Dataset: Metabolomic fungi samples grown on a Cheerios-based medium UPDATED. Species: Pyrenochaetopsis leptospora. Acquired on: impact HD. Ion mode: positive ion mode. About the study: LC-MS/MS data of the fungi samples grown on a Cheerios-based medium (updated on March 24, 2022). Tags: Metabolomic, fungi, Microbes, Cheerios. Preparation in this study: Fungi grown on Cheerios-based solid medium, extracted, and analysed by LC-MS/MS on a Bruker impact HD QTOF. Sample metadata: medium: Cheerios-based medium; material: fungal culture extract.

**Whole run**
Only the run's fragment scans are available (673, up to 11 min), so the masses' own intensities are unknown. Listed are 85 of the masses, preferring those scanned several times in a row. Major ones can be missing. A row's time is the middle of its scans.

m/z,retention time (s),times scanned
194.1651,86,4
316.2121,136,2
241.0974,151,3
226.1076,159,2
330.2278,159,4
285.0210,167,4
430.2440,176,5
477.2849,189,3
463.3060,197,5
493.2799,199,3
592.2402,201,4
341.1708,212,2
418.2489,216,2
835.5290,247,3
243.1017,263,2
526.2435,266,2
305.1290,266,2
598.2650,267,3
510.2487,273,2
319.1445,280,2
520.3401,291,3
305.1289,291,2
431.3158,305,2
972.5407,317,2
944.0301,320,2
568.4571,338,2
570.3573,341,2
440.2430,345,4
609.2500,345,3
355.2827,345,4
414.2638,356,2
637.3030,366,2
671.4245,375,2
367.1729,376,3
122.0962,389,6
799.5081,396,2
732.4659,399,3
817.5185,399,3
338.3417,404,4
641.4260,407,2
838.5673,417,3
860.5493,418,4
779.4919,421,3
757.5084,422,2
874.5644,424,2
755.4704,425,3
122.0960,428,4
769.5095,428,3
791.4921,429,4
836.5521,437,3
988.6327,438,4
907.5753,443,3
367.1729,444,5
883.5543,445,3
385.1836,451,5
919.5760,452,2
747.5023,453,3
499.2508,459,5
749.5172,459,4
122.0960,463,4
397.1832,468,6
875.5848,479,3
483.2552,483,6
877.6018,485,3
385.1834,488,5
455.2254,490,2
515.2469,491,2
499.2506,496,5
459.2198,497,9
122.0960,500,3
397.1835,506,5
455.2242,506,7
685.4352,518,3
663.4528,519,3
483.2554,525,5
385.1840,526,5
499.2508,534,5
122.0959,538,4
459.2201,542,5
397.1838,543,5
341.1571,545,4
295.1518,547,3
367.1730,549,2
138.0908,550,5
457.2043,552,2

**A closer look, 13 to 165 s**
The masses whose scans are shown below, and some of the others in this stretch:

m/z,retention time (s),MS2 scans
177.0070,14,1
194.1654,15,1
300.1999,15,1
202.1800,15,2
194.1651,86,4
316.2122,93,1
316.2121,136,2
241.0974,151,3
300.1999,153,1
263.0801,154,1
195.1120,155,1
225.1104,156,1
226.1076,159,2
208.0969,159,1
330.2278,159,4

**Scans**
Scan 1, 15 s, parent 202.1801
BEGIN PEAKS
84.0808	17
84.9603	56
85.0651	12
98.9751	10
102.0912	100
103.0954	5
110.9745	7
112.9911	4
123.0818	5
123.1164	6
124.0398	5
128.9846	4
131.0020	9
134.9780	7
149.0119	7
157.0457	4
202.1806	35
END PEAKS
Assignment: Likely formula C11H23NO2 ([M+H]+, ion C11H24NO2+).
Chance of each structure for C11H23NO2 [M+H]+: 4-Hydroxy-1-(2-hydroxyethyl)-2,2,6,6-tetramethylpiperidine, CC1(C)CC(O)CC(C)(C)N1CCO (44%); none of these (56%)

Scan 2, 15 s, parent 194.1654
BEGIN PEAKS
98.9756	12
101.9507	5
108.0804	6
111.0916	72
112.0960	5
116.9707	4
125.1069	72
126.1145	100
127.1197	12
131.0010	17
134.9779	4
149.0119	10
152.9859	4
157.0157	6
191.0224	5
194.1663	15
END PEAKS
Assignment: Ion formula probably C11H20N3+. This spectrum alone may not be enough to confirm it.

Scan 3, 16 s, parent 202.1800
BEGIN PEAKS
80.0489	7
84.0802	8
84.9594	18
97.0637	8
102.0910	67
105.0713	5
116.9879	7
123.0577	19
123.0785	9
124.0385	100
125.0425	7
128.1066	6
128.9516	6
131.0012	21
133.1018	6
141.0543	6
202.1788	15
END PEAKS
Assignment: Composition C11H24NO2+; not identified further. A better scan would help confirm this. Some main peaks are unassigned, so the spectrum may be mixed.

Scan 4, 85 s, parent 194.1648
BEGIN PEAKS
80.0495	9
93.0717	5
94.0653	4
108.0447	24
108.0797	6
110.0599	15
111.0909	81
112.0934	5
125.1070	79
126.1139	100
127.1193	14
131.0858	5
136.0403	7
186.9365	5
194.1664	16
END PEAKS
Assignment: Ion formula probably C11H20N3+. This spectrum alone may not be enough to confirm it.

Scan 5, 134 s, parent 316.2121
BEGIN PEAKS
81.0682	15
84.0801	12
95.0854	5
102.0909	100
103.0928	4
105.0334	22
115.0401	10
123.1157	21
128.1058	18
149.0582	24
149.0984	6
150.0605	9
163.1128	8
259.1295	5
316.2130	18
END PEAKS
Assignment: Likely formula C16H29NO5 ([M+H]+, ion C16H30NO5+). A better scan would help confirm this.
Chance of each structure for C16H29NO5 [M+H]+: COC(=O)CCC(=O)OCCN1C(C)(C)CC(O)CC1(C)C (9%); CC1(C)CC(OC(=O)CCCC(=O)O)CC(C)(C)N1CCO (in silico) (3%); none of these (88%)

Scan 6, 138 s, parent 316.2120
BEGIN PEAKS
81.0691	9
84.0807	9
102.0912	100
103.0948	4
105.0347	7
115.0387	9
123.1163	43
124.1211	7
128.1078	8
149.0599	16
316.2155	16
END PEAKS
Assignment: Peaks explained: 149.0599 C9H9O2+, 123.1163 C9H15+, 102.0912 C5H12NO+. Likely formula C16H29NO5 ([M+H]+, ion C16H30NO5+).
Chance of each structure for C16H29NO5 [M+H]+: COC(=O)CCC(=O)OCCN1C(C)(C)CC(O)CC1(C)C (11%); CC1(C)CC(OC(=O)CCCC(=O)O)CC(C)(C)N1CCO (in silico) (3%); COC(=O)CCC(=O)OC1CC(C)(C)N(CCO)C(C)(C)C1 (in silico) (3%); none of these (83%)

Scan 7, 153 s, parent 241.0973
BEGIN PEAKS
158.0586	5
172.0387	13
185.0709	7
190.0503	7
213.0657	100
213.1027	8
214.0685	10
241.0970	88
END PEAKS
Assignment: Fragment formulas: 213.1027 C13H13N2O+, 213.0657 C12H9N2O2+, 185.0709 C11H9N2O+, 172.0387 C10H6NO2+. Likely formula C14H12N2O2 ([M+H]+, ion C14H13N2O2+).

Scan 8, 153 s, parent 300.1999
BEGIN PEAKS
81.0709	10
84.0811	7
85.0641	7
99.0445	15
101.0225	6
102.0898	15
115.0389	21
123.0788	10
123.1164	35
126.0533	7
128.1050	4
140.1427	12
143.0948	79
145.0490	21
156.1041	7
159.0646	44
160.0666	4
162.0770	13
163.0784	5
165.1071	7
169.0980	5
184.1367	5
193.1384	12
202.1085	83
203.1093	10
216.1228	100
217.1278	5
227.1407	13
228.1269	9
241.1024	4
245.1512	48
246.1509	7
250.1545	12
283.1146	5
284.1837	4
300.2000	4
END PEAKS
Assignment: By mass alone: 140.1427 C9H18N+, 123.1164 C9H15+, 99.0445 C5H7O2+, 84.0811 C5H10N+. No confident formula. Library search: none.

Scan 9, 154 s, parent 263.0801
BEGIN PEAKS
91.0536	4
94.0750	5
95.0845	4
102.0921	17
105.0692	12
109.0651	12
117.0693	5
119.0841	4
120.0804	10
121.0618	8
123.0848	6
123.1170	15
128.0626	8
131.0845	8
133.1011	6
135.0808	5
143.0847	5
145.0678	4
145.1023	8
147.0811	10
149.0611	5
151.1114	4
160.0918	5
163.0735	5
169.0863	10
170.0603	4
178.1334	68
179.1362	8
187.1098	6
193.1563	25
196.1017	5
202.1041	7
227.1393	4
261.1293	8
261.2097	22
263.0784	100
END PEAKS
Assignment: Elutes with scan 7, and together they fit one molecule, C14H12N2O2, as [M+H]+ there and [M+Na]+ here. So this ion is probably C14H12N2NaO2+.

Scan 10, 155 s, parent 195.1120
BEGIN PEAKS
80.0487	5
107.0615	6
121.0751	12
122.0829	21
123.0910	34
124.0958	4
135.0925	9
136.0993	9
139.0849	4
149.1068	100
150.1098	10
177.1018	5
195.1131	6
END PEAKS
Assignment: Losses from the precursor: CH2O2 to 149.1068. Likely formula C10H14N2O2 ([M+H]+, ion C10H15N2O2+). A better scan would help confirm this.
Chance of each structure for C10H14N2O2 [M+H]+: 4-(5,6-dimethylpyrazin-2-yl)butanoic acid, Cc1ncc(CCCC(=O)O)nc1C (7%); Cc1cnc(C)c(CCCC(=O)O)n1 (in silico) (5%); Cc1cnc(CCCC(=O)O)c(C)n1 (in silico) (3%); none of these (85%)

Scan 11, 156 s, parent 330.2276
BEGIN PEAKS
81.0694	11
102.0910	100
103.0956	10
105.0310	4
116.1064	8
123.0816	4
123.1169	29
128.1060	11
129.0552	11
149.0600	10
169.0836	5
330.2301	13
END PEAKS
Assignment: Likely formula C17H31NO5 ([M+H]+, ion C17H32NO5+).
Chance of each structure for C17H31NO5 [M+H]+: CCOC(=O)CCC(=O)OC1CC(C)(C)N(CCO)C(C)(C)C1 (in silico) (20%); CCOC(=O)CCC(=O)OC(C)N1C(C)(C)CC(O)CC1(C)C (3%); none of these (77%)

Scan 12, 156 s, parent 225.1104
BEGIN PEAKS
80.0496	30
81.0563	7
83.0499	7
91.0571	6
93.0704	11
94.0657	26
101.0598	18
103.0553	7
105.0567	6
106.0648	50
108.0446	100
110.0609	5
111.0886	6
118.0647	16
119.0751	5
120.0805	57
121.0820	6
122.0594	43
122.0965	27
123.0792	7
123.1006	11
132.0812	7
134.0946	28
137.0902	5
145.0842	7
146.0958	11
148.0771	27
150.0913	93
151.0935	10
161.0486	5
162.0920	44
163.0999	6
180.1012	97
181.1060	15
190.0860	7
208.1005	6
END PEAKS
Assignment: By mass alone: 150.0913 C9H12NO+, 122.0965 C8H12N+, 120.0805 C8H10N+, 106.0648 C7H8N+, 80.0496 C5H6N+. Possible markers: 120.0805 (phenylalanine immonium). No confident formula. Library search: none.

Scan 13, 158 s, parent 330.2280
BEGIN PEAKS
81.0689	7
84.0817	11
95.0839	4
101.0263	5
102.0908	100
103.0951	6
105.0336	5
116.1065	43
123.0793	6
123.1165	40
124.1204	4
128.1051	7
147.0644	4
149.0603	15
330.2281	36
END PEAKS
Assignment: Likely formula C17H31NO5 ([M+H]+, ion C17H32NO5+).
Chance of each structure for C17H31NO5 [M+H]+: CCOC(=O)CCC(=O)OC1CC(C)(C)N(CCO)C(C)(C)C1 (in silico) (19%); none of these (81%)

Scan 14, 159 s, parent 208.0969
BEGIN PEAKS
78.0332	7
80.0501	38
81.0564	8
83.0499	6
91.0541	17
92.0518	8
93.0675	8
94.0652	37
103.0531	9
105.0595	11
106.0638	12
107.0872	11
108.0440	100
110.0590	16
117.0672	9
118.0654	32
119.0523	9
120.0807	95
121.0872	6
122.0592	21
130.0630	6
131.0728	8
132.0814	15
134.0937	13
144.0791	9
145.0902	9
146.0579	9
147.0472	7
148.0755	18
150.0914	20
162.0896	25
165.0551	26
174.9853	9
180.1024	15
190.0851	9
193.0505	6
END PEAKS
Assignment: Fragment formulas: 120.0807 C8H10N+, 108.0440 C6H6NO+. Composition C11H14NO3+; not identified further.

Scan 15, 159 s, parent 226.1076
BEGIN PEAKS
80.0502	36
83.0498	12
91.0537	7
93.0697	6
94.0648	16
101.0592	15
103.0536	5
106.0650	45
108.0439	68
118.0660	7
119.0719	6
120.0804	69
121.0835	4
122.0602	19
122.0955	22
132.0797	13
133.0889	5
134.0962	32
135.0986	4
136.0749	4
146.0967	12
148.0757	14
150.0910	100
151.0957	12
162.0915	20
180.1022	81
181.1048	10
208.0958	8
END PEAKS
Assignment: Likely formula C11H15NO4 ([M+H]+, ion C11H16NO4+).

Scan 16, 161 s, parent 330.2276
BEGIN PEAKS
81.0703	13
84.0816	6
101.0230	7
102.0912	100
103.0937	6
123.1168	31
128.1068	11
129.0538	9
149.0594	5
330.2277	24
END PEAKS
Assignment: Likely formula C17H31NO5 ([M+H]+, ion C17H32NO5+).
Chance of each structure for C17H31NO5 [M+H]+: CCOC(=O)CCC(=O)OC1CC(C)(C)N(CCO)C(C)(C)C1 (in silico) (20%); CCOC(=O)CCC(=O)OC(C)N1C(C)(C)CC(O)CC1(C)C (3%); none of these (77%)

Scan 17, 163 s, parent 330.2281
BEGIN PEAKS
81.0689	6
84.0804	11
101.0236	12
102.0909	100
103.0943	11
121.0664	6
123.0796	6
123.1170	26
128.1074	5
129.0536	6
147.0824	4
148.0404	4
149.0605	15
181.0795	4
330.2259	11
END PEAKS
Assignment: Ion formula probably C17H32NO5+. A better scan would help confirm this.

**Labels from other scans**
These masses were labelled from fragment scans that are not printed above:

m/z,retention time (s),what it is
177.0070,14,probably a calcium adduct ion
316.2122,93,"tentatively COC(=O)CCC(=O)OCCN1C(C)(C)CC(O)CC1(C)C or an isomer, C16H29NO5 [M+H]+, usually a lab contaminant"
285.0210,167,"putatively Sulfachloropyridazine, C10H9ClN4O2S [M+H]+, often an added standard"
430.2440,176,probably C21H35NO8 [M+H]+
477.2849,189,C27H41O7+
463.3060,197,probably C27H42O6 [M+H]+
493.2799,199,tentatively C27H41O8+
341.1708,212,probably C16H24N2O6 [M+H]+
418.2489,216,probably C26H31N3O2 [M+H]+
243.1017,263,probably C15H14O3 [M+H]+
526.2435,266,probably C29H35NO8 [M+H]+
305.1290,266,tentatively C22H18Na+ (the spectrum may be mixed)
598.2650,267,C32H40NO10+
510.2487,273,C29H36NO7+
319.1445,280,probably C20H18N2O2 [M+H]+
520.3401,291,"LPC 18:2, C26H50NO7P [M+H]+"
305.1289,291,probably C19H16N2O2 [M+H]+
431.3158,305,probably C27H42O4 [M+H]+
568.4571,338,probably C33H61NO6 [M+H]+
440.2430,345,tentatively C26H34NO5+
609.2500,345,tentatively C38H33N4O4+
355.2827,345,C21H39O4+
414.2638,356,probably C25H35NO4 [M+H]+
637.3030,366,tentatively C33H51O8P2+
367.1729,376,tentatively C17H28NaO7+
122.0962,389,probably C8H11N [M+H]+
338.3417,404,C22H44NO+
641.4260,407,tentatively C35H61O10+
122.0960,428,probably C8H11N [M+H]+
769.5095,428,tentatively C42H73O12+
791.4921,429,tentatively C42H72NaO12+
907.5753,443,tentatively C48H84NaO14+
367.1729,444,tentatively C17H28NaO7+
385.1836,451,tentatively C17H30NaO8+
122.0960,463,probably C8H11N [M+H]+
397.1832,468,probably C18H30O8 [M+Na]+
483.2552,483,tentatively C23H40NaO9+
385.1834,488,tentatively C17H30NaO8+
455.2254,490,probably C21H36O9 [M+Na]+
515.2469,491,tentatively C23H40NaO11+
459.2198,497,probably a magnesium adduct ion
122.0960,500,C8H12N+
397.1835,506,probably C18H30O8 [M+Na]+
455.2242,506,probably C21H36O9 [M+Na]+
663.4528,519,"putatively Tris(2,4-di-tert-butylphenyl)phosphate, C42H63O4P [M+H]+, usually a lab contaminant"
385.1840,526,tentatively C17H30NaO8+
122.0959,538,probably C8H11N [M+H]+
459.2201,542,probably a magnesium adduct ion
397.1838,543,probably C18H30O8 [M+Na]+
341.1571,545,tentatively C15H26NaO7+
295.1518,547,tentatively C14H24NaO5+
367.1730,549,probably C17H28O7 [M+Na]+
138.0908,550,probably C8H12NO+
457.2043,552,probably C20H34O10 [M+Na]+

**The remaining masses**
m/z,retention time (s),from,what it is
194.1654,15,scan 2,tentatively C11H20N3+
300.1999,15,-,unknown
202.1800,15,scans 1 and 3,probably C11H23NO2 [M+H]+
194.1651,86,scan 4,tentatively C11H20N3+
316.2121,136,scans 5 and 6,probably C16H29NO5 [M+H]+
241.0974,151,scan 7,probably C14H12N2O2 [M+H]+
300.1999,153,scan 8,unknown
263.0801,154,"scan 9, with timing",probably [M+Na]+ of the molecule that gives 241.0974 (C14H12N2O2)
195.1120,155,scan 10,probably C10H14N2O2 [M+H]+
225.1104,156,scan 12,unknown
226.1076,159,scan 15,probably C11H15NO4 [M+H]+
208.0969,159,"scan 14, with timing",probably [M+H-H2O]+ of the molecule that gives 226.1076 (C11H15NO4)
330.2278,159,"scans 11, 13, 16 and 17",probably C17H31NO5 [M+H]+
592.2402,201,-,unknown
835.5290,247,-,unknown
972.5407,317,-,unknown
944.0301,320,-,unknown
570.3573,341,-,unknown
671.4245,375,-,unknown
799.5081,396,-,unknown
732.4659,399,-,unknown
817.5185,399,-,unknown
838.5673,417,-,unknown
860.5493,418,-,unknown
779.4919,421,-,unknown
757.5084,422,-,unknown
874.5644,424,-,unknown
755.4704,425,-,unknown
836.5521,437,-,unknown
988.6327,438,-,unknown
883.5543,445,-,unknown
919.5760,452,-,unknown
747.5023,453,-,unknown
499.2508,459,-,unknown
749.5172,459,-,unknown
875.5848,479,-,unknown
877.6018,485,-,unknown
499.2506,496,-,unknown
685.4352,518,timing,"probably [M+Na]+ of the molecule that gives 663.4528 (putatively Tris(2,4-di-tert-butylphenyl)phosphate), usually a lab contaminant"
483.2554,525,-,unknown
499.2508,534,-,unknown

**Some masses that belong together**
- At 151 s, 2 masses probably come from one molecule, C14H12N2O2: 241.0974 [M+H]+ and 263.0801 [M+Na]+.
- At 159 s, 2 masses probably come from one molecule, C11H15NO4: 226.1076 [M+H]+ and 208.0969 [M+H-H2O]+.
- At 519 s, 2 masses probably come from one molecule, putatively Tris(2,4-di-tert-butylphenyl)phosphate (C42H63O4P), usually a lab contaminant: 663.4528 [M+H]+ and 685.4352 [M+Na]+.